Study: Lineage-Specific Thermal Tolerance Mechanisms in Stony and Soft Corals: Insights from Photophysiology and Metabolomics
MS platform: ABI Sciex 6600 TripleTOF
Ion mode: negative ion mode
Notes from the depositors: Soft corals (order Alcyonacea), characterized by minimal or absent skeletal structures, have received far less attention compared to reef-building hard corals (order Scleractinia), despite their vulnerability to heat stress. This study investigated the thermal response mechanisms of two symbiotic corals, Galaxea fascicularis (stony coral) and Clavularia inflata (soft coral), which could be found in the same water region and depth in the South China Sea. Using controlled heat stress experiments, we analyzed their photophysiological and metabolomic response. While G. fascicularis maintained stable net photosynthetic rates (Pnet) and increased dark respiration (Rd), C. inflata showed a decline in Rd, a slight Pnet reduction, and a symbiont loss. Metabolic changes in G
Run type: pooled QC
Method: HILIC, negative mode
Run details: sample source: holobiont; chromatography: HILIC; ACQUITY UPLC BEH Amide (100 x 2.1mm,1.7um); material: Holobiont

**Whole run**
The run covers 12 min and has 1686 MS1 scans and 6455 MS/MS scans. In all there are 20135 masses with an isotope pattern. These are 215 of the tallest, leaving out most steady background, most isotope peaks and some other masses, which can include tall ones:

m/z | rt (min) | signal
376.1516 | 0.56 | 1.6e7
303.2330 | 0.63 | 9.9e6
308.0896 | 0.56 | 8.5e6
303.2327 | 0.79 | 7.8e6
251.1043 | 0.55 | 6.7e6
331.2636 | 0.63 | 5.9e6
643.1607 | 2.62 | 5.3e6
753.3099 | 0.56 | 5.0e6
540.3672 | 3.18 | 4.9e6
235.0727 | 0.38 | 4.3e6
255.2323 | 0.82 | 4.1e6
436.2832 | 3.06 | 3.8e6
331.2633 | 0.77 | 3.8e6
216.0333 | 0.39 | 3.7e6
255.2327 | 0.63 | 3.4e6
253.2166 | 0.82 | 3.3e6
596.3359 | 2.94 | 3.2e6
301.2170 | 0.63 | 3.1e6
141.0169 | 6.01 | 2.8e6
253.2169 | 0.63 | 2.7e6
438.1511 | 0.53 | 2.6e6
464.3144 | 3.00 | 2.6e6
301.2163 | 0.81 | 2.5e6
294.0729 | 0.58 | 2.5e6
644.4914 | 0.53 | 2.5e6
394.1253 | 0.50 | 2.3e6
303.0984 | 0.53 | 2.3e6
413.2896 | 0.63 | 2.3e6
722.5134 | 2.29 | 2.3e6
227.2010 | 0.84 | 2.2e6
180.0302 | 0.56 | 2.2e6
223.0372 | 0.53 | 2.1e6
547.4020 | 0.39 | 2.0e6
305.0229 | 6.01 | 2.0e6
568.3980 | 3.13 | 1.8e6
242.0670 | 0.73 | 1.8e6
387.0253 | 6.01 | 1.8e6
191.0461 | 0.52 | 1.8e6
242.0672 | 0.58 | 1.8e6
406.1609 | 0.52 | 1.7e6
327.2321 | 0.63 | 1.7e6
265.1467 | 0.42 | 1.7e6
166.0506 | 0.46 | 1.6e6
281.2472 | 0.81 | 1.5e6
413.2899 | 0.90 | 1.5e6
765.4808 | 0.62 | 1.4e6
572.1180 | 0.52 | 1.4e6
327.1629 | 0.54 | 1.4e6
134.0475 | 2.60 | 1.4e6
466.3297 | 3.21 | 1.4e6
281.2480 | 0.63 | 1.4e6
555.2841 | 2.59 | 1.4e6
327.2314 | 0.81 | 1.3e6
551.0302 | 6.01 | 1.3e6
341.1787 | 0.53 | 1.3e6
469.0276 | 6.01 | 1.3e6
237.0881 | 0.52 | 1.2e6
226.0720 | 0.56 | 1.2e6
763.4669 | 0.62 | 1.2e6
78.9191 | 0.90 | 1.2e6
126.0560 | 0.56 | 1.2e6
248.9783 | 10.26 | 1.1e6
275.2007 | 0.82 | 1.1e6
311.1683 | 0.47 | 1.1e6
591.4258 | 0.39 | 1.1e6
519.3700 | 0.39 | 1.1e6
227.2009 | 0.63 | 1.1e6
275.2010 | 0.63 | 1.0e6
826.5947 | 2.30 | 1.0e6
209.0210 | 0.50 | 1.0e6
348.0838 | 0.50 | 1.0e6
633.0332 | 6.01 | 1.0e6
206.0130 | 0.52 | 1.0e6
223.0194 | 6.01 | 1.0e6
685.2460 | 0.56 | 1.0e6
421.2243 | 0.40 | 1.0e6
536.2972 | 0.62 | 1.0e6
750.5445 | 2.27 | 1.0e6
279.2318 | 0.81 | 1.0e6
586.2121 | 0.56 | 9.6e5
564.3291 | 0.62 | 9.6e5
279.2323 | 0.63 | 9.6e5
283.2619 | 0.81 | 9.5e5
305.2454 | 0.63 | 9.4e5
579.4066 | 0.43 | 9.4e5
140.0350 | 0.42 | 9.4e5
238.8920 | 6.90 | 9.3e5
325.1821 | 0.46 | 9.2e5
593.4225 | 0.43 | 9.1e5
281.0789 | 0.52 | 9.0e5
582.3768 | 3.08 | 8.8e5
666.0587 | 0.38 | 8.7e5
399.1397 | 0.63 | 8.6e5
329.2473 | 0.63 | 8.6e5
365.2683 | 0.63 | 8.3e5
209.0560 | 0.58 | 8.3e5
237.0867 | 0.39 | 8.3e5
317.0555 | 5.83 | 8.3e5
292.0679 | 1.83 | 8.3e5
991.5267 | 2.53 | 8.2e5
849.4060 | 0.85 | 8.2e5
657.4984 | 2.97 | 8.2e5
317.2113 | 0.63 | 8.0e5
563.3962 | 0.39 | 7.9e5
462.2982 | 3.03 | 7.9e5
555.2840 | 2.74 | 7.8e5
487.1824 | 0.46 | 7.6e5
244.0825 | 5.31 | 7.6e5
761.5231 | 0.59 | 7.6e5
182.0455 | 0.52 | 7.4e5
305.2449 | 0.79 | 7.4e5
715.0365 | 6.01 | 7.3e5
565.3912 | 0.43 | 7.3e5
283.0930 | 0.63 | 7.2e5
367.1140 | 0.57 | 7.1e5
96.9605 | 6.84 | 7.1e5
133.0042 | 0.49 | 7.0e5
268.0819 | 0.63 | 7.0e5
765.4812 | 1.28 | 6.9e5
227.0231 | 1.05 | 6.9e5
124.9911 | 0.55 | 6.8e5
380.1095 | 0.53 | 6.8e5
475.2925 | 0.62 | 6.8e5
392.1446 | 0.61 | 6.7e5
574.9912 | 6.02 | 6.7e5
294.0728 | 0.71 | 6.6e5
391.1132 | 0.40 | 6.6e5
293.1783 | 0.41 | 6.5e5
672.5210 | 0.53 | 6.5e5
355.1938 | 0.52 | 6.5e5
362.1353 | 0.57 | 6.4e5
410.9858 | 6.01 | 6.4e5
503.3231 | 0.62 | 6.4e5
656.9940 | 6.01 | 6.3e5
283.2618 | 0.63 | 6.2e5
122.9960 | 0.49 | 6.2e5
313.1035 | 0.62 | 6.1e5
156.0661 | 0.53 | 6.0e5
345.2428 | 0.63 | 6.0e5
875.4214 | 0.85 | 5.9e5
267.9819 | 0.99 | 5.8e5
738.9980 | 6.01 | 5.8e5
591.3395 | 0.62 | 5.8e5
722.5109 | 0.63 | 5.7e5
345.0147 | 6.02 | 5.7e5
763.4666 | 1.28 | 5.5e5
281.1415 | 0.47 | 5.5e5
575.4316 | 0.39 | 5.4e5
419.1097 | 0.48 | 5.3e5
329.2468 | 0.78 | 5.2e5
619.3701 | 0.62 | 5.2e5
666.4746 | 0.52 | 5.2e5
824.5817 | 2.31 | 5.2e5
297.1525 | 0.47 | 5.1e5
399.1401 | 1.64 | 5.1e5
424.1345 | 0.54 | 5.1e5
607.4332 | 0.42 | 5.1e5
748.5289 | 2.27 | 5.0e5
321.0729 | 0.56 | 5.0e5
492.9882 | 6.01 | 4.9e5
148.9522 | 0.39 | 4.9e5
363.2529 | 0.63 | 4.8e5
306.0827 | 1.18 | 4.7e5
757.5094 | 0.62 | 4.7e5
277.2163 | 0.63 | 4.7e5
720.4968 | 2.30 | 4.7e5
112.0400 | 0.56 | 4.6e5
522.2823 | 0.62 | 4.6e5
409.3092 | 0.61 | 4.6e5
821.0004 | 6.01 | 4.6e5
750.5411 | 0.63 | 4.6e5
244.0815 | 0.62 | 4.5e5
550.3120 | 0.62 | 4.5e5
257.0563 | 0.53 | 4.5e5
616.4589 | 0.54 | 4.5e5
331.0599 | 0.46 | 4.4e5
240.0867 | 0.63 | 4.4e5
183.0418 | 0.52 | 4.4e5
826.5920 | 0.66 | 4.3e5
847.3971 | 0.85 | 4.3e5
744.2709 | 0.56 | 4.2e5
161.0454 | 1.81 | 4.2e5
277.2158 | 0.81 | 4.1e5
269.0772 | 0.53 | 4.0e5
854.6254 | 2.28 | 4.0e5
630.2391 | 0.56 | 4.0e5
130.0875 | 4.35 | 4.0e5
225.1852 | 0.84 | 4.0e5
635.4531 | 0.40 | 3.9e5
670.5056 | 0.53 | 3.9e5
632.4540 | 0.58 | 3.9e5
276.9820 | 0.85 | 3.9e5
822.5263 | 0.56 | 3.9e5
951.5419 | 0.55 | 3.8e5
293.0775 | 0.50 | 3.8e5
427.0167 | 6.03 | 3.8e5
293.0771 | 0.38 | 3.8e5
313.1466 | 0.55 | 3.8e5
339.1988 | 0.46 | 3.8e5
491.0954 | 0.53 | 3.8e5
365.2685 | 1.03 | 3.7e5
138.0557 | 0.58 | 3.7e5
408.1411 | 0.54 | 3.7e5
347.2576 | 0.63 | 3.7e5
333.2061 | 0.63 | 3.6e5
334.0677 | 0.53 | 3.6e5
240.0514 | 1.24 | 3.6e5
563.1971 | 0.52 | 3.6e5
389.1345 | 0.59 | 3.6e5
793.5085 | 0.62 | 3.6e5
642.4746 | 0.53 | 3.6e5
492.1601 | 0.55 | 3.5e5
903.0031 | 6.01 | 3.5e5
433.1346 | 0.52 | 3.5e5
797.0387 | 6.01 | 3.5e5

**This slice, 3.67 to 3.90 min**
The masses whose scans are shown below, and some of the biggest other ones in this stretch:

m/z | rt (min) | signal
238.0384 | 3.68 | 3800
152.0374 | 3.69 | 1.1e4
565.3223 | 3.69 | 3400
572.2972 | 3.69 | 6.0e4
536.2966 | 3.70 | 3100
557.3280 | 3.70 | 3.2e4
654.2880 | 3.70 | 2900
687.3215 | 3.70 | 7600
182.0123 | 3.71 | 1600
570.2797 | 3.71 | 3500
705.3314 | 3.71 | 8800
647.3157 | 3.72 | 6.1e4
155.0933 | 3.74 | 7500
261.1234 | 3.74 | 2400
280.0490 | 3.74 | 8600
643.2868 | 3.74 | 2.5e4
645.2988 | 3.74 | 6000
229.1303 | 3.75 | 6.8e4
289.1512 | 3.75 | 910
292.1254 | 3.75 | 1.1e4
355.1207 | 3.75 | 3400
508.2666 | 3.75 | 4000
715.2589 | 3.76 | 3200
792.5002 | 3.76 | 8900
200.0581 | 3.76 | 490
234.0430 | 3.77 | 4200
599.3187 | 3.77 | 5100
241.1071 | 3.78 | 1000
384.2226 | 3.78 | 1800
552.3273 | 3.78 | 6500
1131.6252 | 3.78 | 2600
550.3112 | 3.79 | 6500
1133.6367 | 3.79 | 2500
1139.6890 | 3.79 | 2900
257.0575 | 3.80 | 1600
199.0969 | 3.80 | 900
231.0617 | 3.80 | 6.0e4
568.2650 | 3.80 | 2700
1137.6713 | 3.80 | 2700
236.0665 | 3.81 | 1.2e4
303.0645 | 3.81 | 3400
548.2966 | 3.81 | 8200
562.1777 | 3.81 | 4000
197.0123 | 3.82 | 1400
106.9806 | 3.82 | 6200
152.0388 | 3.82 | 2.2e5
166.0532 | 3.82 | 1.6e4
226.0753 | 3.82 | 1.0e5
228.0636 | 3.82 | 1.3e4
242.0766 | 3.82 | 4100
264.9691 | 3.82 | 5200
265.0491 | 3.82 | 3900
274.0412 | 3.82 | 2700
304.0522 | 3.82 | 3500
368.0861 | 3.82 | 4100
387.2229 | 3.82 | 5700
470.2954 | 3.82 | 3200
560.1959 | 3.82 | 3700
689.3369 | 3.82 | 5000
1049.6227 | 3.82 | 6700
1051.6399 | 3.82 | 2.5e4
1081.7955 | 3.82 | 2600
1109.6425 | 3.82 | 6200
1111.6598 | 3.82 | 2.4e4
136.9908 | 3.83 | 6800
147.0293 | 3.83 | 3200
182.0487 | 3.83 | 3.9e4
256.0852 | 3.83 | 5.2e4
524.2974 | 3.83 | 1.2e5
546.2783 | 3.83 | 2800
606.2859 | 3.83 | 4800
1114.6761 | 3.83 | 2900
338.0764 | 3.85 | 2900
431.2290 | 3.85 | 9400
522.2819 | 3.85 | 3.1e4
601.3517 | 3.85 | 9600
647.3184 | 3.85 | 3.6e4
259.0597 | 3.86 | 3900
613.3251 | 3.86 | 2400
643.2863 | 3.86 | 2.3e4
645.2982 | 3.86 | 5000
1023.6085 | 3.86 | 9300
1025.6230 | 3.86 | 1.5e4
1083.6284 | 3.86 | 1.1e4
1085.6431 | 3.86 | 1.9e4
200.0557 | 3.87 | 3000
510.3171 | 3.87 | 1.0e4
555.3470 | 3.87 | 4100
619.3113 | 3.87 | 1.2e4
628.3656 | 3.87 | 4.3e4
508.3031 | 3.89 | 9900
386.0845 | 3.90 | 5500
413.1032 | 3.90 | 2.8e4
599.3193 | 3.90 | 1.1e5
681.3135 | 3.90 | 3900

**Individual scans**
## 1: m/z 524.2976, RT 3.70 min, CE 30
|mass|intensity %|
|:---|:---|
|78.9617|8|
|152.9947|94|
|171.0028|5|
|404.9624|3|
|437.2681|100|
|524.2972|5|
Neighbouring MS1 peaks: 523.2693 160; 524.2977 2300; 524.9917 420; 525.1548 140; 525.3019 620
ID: Tentatively the lipid LPS 18:0 (C24H48NO9P, [M-H]-).
Fragment ions: 152.9947: C3H6O5P-; 437.2681: C21H42O7P-; 524.2972: precursor

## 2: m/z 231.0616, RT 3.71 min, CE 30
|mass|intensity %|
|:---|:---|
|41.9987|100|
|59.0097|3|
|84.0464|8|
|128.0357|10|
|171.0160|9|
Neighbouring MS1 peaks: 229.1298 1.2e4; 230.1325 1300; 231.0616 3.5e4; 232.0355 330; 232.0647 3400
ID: Ion formula probably C8H11N2O6-.
Fragment ions: 41.9987: CNO-; 84.0464: C4H6NO-; 128.0357: C5H6NO3-

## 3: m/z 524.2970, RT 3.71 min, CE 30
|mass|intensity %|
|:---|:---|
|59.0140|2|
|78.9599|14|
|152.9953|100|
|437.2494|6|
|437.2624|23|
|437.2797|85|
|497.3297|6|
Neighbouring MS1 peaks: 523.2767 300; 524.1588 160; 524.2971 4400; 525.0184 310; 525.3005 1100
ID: Likely the lipid LPS 18:0 (C24H48NO9P, [M-H]-). A better scan would help confirm this.
Fragment ions: 78.9599: O3P-; 152.9953: C3H6O5P-

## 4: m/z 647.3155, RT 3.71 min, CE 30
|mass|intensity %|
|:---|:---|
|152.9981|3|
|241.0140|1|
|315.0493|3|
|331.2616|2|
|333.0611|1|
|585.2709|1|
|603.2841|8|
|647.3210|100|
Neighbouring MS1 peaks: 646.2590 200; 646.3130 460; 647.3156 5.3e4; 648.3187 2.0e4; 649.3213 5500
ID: Level 3: LPI 22:4 | C31H53O12P | [M-H]-.
Fragment ions: 331.2616: C22H35O2-; 647.3210: precursor

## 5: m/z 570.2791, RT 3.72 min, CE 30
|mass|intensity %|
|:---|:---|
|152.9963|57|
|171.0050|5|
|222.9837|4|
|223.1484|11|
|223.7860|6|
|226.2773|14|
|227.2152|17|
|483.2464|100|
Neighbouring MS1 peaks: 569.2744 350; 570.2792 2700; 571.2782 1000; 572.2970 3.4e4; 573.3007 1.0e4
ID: Composition C28H45NO9P-; not identified further. A better scan would help confirm this.

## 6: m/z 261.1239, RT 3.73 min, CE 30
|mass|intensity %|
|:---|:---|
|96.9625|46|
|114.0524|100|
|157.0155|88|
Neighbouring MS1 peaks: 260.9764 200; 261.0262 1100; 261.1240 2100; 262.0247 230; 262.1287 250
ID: Ion formula probably C14H17N2O3-. A better scan would help confirm this. Much of the strong signal is not assigned to this ion.

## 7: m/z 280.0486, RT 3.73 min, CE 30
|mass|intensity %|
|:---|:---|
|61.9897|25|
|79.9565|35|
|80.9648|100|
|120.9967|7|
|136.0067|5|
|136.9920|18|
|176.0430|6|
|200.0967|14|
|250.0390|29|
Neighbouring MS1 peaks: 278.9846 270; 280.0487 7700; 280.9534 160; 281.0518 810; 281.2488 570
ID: Neutral losses: CH2O to 250.0390. Ranked ion formulas (unconfirmed): C9H14NO7S- 0.88. Assuming C9H14NO7S-: fragments: 250.0390 C8H12NO6S-, 136.9920 C3H5O4S-, 136.0067 C3H6NO3S-, 120.9967 C3H5O3S-, 80.9648 HO3S-. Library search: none.

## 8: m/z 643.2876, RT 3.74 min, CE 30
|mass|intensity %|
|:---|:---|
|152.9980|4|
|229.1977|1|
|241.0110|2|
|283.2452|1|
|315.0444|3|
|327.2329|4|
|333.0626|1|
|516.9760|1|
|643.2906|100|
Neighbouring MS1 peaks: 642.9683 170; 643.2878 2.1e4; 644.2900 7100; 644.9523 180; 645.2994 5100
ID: LPI 22:6, C31H49O12P, [M-H]-; lysophosphatidylinositol by its class-specific fragments.
Fragment ions: 229.1977: C17H25-; 241.0110: C6H10O8P-; 283.2452: C21H31-; 333.0626: C16H13O8-; 643.2906: precursor

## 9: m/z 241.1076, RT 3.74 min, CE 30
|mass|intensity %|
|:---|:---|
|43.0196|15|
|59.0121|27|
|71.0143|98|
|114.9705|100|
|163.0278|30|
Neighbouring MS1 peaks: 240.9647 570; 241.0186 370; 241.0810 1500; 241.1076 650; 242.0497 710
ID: Ion formula probably C12H17O5-. Much of the strong signal is not assigned to this ion. The spectrum may be mixed.

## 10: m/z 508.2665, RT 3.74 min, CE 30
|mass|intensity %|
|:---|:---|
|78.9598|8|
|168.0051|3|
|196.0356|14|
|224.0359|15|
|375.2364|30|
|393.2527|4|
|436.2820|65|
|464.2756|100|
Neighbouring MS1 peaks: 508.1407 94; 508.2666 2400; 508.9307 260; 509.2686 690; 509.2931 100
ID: Neutral losses: CO2 to 464.2756. Ranked ion formulas (unconfirmed): C25H38N3O8- 0.32. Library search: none.

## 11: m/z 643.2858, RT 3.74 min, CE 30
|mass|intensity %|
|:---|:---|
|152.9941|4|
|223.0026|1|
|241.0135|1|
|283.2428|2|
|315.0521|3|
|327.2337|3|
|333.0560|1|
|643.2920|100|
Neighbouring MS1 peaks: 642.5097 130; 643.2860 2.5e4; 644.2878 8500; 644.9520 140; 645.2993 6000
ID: lysophosphatidylinositol; LPI 22:6; C31H49O12P; [M-H]-.
Fragment ions: 283.2428: C21H31-; 315.0521: C16H11O7-; 327.2337: C22H31O2-; 643.2920: precursor

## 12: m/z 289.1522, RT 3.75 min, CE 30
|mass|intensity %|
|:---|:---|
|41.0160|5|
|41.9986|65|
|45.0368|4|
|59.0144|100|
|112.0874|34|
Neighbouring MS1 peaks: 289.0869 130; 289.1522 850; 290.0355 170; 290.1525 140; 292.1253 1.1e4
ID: Low-mass fragments fit 59.0144 C2H3O2-. Ranked ion formulas (unconfirmed): C11H21N4O5- 0.38. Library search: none.

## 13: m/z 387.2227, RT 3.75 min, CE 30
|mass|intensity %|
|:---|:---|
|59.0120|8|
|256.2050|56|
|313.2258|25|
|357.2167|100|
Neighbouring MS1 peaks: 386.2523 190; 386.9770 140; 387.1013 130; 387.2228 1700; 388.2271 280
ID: Ion formula probably C17H31N4O6-. A better scan would help confirm this.
Fragment ions: 313.2258: C15H29N4O3-; 357.2167: C16H29N4O5-

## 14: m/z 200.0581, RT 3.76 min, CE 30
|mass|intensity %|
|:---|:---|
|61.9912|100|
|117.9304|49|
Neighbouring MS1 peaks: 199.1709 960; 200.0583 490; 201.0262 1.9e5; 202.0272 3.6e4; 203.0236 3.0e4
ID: Ion formula probably C5H14NO5S-. Another ion of the same compound would help confirm this. Much of the strong signal is not assigned to this ion. The spectrum may be mixed.

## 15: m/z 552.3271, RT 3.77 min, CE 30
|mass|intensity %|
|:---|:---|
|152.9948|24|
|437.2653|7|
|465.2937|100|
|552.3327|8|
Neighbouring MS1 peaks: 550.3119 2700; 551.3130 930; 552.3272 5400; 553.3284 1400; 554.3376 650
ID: Ion formula probably C26H51NO9P-. A better scan would help confirm this.

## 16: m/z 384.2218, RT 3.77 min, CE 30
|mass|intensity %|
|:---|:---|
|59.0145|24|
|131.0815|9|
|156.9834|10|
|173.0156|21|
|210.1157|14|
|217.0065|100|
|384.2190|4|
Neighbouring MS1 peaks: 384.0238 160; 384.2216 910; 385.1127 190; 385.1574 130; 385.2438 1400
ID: Low-mass fragments fit 131.0815 C5H11N2O2-, 59.0145 C2H3O2-. Formula: undetermined. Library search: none.

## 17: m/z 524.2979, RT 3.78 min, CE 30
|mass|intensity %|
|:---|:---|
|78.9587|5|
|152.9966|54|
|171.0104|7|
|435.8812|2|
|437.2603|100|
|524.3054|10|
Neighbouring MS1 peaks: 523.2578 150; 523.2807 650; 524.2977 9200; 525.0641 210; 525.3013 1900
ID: Likely the lipid LPS 18:0 (C24H48NO9P, [M-H]-).

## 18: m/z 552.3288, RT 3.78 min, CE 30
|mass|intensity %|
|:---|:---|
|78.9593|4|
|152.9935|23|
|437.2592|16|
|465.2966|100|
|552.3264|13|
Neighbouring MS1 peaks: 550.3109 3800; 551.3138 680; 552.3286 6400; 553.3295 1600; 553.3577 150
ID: Likely the lipid LPS 20:0 (C26H52NO9P, [M-H]-). A better scan would help confirm this.
Fragment ions: 78.9593: O3P-; 465.2966: C23H46O7P-; 552.3264: precursor

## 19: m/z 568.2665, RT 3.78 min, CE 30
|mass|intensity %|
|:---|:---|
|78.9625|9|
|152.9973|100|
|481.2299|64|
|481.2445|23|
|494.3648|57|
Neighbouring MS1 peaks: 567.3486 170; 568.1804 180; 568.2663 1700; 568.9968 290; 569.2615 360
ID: Likely the lipid LPS 22:6 (C28H44NO9P, [M-H]-).

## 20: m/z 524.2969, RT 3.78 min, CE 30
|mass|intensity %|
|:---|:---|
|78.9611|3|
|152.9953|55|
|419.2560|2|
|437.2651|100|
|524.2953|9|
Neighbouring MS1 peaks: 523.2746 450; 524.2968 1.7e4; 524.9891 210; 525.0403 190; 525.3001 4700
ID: Likely the lipid LPS 18:0 (C24H48NO9P, [M-H]-).
Fragment ions: 152.9953: C3H6O5P-; 437.2651: C21H42O7P-; 524.2953: precursor

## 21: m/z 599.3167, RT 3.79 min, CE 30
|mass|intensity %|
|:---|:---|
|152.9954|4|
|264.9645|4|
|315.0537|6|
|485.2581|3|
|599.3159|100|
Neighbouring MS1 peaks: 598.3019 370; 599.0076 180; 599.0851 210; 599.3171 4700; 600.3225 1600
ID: Ion formula probably C27H52O12P-.

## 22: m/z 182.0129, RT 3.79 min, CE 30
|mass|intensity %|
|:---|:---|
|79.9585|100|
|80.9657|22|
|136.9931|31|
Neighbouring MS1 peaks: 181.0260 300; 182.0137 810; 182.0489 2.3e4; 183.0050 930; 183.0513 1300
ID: Ion C4H8NO5S-, likely [M-H]- of C4H9NO5S; structure open.
Fragment ions: 80.9657: HO3S-
Chance of each structure for C4H9NO5S [M-H]-: Homocysteic acid, NC(CCS(=O)(=O)O)C(=O)O 15%; other 85%

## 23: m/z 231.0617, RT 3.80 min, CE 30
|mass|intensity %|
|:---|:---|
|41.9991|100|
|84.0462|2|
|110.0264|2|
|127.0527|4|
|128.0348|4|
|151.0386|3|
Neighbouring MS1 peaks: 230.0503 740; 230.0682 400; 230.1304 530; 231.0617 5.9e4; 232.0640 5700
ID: Ion C8H11N2O6-, likely [M-H]- of C8H12N2O6; structure open. A better scan would help confirm this.
Fragment ions: 41.9991: CNO-; 128.0348: C5H6NO3-

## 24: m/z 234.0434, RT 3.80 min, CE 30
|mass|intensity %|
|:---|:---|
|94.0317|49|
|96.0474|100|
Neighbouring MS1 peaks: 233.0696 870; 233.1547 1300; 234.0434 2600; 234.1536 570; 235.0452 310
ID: Composition C8H12NO5S-; not identified further. A better scan would help confirm this.

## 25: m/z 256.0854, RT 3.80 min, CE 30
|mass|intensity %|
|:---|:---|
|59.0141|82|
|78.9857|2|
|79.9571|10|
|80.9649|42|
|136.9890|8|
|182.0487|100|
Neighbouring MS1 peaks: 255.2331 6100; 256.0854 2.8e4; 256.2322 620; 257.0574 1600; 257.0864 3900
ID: Ranked ion formulas (unconfirmed): C8H18NO6S- 0.78. The first would be C8H19NO6S as [M-H]-. Assuming C8H18NO6S-: assigned product ions: 182.0487 C5H12NO4S-, 80.9649 HO3S-, 59.0141 C2H3O2-. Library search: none.

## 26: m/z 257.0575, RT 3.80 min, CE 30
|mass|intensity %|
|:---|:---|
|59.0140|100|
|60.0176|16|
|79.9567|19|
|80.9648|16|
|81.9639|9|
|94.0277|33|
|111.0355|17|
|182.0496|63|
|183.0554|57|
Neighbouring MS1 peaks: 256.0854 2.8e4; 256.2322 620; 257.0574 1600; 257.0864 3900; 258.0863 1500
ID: Low-mass fragments fit 59.0140 C2H3O2-. Ranked ion formulas (unconfirmed): C10H13N2O4S- 0.27; C13H9N2O4- 0.27. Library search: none. The spectrum may be mixed.

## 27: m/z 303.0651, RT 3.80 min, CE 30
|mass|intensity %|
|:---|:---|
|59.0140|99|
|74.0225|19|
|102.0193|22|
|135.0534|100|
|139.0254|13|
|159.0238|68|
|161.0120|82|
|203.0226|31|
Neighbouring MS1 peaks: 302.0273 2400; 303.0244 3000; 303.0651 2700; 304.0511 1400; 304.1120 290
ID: Low-mass fragments fit 102.0193 C3H4NO3-, 59.0140 C2H3O2-. Ranked ion formulas (unconfirmed): C11H15N2O6S- 0.40. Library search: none. The spectrum may be mixed.

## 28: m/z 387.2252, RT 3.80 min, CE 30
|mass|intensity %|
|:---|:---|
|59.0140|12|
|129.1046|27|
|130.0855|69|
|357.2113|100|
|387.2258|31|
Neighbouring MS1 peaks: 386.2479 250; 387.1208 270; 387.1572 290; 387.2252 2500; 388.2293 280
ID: Ion formula probably C17H31N4O6-.
Fragment ions: 59.0140: C2H3O2-; 129.1046: C6H13N2O-; 357.2113: C16H29N4O5-; 387.2258: precursor

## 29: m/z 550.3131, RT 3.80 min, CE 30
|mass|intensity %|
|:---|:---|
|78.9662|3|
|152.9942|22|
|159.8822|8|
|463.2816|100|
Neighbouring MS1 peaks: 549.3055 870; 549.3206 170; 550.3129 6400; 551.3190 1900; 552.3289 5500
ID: Likely the lipid LPS 20:1 (C26H50NO9P, [M-H]-).
Fragment ions: 463.2816: C23H44O7P-

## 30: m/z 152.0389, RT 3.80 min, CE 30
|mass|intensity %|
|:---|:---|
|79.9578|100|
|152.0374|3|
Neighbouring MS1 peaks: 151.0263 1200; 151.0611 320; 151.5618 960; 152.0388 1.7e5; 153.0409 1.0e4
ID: Ion formula probably C5H4N5O-. The selected precursor is its M+2 isotope peak.

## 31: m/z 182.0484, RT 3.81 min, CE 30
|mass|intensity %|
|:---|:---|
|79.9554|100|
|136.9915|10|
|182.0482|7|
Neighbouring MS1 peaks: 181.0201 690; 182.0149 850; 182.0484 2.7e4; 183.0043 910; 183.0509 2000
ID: Composition C5H12NO4S-; not identified further. A better scan would help confirm this. Much of the strong signal is not assigned to this ion.

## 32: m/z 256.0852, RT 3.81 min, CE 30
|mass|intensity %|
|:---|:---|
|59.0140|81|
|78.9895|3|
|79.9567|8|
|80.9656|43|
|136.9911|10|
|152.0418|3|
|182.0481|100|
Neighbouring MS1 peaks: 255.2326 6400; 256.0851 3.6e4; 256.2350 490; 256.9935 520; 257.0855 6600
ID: Ranked ion formulas (unconfirmed): C8H18NO6S- 0.65. The first would be C8H19NO6S as [M-H]-. Assuming C8H18NO6S-: assigned product ions: 182.0481 C5H12NO4S-, 136.9911 C3H5O4S-, 80.9656 HO3S-, 59.0140 C2H3O2-. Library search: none.

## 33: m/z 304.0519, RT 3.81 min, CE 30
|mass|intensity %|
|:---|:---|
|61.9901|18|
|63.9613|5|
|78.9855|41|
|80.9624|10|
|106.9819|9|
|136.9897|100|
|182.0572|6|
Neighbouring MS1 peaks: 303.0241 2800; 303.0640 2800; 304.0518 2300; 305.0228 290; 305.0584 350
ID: Ranked ion formulas (unconfirmed): C11H15ClN3O3S- 0.15. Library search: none.

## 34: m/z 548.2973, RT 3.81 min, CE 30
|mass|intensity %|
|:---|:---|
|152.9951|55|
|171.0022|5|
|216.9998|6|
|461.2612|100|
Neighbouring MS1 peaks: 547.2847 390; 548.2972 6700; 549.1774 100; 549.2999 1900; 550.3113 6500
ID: Ion formula probably C26H47NO9P-.

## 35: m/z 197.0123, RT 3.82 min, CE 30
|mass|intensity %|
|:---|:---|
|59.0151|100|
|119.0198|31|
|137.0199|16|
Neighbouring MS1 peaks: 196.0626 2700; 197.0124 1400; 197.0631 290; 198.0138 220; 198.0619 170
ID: Ion formula probably C5H9O6S-. Another ion of the same compound would help confirm this.
Fragment ions: 59.0151: C2H3O2-

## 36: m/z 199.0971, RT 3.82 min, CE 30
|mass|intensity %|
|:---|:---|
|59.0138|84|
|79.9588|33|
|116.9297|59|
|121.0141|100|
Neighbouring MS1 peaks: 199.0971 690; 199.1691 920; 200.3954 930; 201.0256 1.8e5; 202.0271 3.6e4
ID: Ion formula probably C10H15O4-. Much of the strong signal is not assigned to this ion. The spectrum may be mixed.

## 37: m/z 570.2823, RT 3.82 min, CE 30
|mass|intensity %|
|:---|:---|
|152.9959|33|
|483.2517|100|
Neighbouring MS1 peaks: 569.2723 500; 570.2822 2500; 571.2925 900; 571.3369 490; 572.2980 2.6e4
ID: Likely the lipid LPS 22:5 (C28H46NO9P, [M-H]-).
Fragment ions: 152.9959: C3H6O5P-; 483.2517: C25H40O7P-

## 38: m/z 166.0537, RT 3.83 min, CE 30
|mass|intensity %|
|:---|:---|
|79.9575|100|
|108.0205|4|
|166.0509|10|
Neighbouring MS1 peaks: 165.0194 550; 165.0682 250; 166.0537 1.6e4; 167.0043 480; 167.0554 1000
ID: Ion formula probably C5H12NO3S-.

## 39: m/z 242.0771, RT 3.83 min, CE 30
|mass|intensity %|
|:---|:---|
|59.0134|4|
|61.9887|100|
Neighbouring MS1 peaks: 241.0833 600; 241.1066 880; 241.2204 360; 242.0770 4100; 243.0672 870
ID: Ion formula probably C9H12N3O5-.
Fragment ions: 59.0134: C2H3O2-

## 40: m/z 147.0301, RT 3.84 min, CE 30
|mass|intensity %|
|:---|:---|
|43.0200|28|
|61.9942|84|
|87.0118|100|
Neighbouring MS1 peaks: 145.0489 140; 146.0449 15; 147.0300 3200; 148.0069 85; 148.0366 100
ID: Ion formula probably C5H7O5-. Much of the strong signal is not assigned to this ion.

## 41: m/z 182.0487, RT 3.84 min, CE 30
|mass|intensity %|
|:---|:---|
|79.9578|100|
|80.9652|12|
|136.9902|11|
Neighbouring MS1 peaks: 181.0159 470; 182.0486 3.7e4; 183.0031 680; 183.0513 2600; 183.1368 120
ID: Ion C5H12NO4S-, likely [M-H]- of C5H13NO4S; structure open.
Fragment ions: 80.9652: HO3S-; 136.9902: C3H5O4S-
Chance of each structure for C5H13NO4S [M-H]-: CN(C)C(O)CCS(=O)(=O)O (in silico) 14%; other 86%

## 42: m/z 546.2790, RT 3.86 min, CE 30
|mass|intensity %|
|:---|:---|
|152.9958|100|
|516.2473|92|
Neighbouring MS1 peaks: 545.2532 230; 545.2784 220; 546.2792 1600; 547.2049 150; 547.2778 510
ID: Comes out with scan 3, and the two masses fit one molecule, C24H48NO9P, as [M-H]- there and [M+Na-2H]- here. So this ion is probably C24H46NNaO9P-.

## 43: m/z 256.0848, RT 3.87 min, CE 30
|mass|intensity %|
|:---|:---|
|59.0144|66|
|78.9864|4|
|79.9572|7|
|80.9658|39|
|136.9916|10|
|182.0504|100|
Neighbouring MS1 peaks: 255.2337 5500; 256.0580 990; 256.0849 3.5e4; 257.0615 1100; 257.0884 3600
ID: Ranked ion formulas (unconfirmed): C8H18NO6S- 0.67. The first would be C8H19NO6S as [M-H]-. Assuming C8H18NO6S-: peaks explained: 182.0504 C5H12NO4S-, 136.9916 C3H5O4S-, 80.9658 HO3S-, 78.9864 CH3O2S-, 59.0144 C2H3O2-. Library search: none.

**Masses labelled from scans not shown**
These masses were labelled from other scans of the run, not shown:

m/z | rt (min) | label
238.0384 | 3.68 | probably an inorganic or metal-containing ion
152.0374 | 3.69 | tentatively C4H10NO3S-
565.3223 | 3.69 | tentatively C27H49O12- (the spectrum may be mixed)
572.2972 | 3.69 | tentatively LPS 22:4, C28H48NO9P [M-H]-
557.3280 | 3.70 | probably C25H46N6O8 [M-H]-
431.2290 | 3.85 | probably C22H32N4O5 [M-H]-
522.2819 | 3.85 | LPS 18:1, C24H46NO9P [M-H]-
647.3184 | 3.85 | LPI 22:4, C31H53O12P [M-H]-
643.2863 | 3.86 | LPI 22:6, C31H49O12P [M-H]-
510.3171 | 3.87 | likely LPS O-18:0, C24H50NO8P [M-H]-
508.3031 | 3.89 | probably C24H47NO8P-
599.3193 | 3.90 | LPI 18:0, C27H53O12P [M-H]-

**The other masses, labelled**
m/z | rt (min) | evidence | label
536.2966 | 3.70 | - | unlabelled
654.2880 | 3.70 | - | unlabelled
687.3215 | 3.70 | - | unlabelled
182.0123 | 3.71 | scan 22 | probably C4H9NO5S [M-H]-
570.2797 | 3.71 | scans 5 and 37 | likely LPS 22:5, C28H46NO9P [M-H]-
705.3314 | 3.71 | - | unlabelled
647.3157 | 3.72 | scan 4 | LPI 22:4, C31H53O12P [M-H]-
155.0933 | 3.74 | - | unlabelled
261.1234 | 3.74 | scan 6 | tentatively C14H17N2O3- (the spectrum may be mixed)
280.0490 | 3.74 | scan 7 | unlabelled
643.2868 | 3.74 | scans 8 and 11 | LPI 22:6, C31H49O12P [M-H]-
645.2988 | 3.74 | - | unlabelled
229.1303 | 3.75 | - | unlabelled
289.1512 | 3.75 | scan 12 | unlabelled
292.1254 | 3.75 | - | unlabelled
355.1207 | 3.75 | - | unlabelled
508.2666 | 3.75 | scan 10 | unlabelled
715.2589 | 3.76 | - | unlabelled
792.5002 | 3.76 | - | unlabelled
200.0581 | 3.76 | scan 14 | tentatively C5H14NO5S- (the spectrum may be mixed)
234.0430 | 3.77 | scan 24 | probably C8H12NO5S-
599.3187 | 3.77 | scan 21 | tentatively C27H52O12P-
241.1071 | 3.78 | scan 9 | tentatively C12H17O5- (the spectrum may be mixed)
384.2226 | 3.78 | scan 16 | unlabelled
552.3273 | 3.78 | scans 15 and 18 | likely LPS 20:0, C26H52NO9P [M-H]-
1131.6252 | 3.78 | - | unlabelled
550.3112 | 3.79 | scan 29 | likely LPS 20:1, C26H50NO9P [M-H]-
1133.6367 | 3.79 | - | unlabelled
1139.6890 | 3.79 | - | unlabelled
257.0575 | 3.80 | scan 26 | unlabelled
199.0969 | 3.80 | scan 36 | tentatively C10H15O4- (the spectrum may be mixed)
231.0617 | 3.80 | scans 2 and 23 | probably C8H12N2O6 [M-H]-
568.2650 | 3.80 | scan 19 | likely LPS 22:6, C28H44NO9P [M-H]-
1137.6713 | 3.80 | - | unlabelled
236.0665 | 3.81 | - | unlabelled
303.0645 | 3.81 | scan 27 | unlabelled
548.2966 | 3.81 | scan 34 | tentatively C26H47NO9P-
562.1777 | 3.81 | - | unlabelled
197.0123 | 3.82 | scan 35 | tentatively C5H9O6S-
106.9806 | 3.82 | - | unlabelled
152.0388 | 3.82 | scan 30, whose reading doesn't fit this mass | unlabelled
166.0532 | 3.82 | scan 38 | tentatively C5H12NO3S-
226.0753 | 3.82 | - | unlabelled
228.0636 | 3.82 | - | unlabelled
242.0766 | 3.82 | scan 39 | tentatively C9H12N3O5-
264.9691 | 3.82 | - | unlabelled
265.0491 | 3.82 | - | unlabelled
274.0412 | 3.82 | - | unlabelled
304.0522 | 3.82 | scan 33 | unlabelled
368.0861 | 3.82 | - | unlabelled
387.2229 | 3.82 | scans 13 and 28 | tentatively C17H31N4O6-
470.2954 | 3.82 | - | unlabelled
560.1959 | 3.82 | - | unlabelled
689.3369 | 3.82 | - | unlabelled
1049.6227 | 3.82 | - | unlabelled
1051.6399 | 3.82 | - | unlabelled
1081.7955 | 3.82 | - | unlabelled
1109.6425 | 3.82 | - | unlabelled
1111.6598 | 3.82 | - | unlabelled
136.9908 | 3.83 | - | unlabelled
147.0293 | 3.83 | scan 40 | tentatively C5H7O5- (the spectrum may be mixed)
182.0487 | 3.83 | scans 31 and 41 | probably C5H13NO4S [M-H]-
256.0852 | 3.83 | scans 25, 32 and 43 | unlabelled
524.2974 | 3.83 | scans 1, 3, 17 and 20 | likely LPS 18:0, C24H48NO9P [M-H]-
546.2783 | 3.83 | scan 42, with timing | probably [M+Na-2H]- of the molecule that gives 524.2974 (likely LPS 18:0)
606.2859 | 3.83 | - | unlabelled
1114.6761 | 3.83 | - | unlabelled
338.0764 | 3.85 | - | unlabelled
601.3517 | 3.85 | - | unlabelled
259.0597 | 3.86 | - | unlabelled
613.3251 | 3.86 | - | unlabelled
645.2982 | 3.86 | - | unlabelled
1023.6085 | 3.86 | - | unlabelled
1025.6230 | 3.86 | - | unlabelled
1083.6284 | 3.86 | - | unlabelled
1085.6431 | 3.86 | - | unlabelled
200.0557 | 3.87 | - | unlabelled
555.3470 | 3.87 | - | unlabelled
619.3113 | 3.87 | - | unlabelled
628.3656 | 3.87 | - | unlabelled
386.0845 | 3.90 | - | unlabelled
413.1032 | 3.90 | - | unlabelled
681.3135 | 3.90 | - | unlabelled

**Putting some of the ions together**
- At 3.83 min, 2 masses probably come from one molecule, likely LPS 18:0 (C24H48NO9P): 524.2974 [M-H]- and 546.2783 [M+Na-2H]-.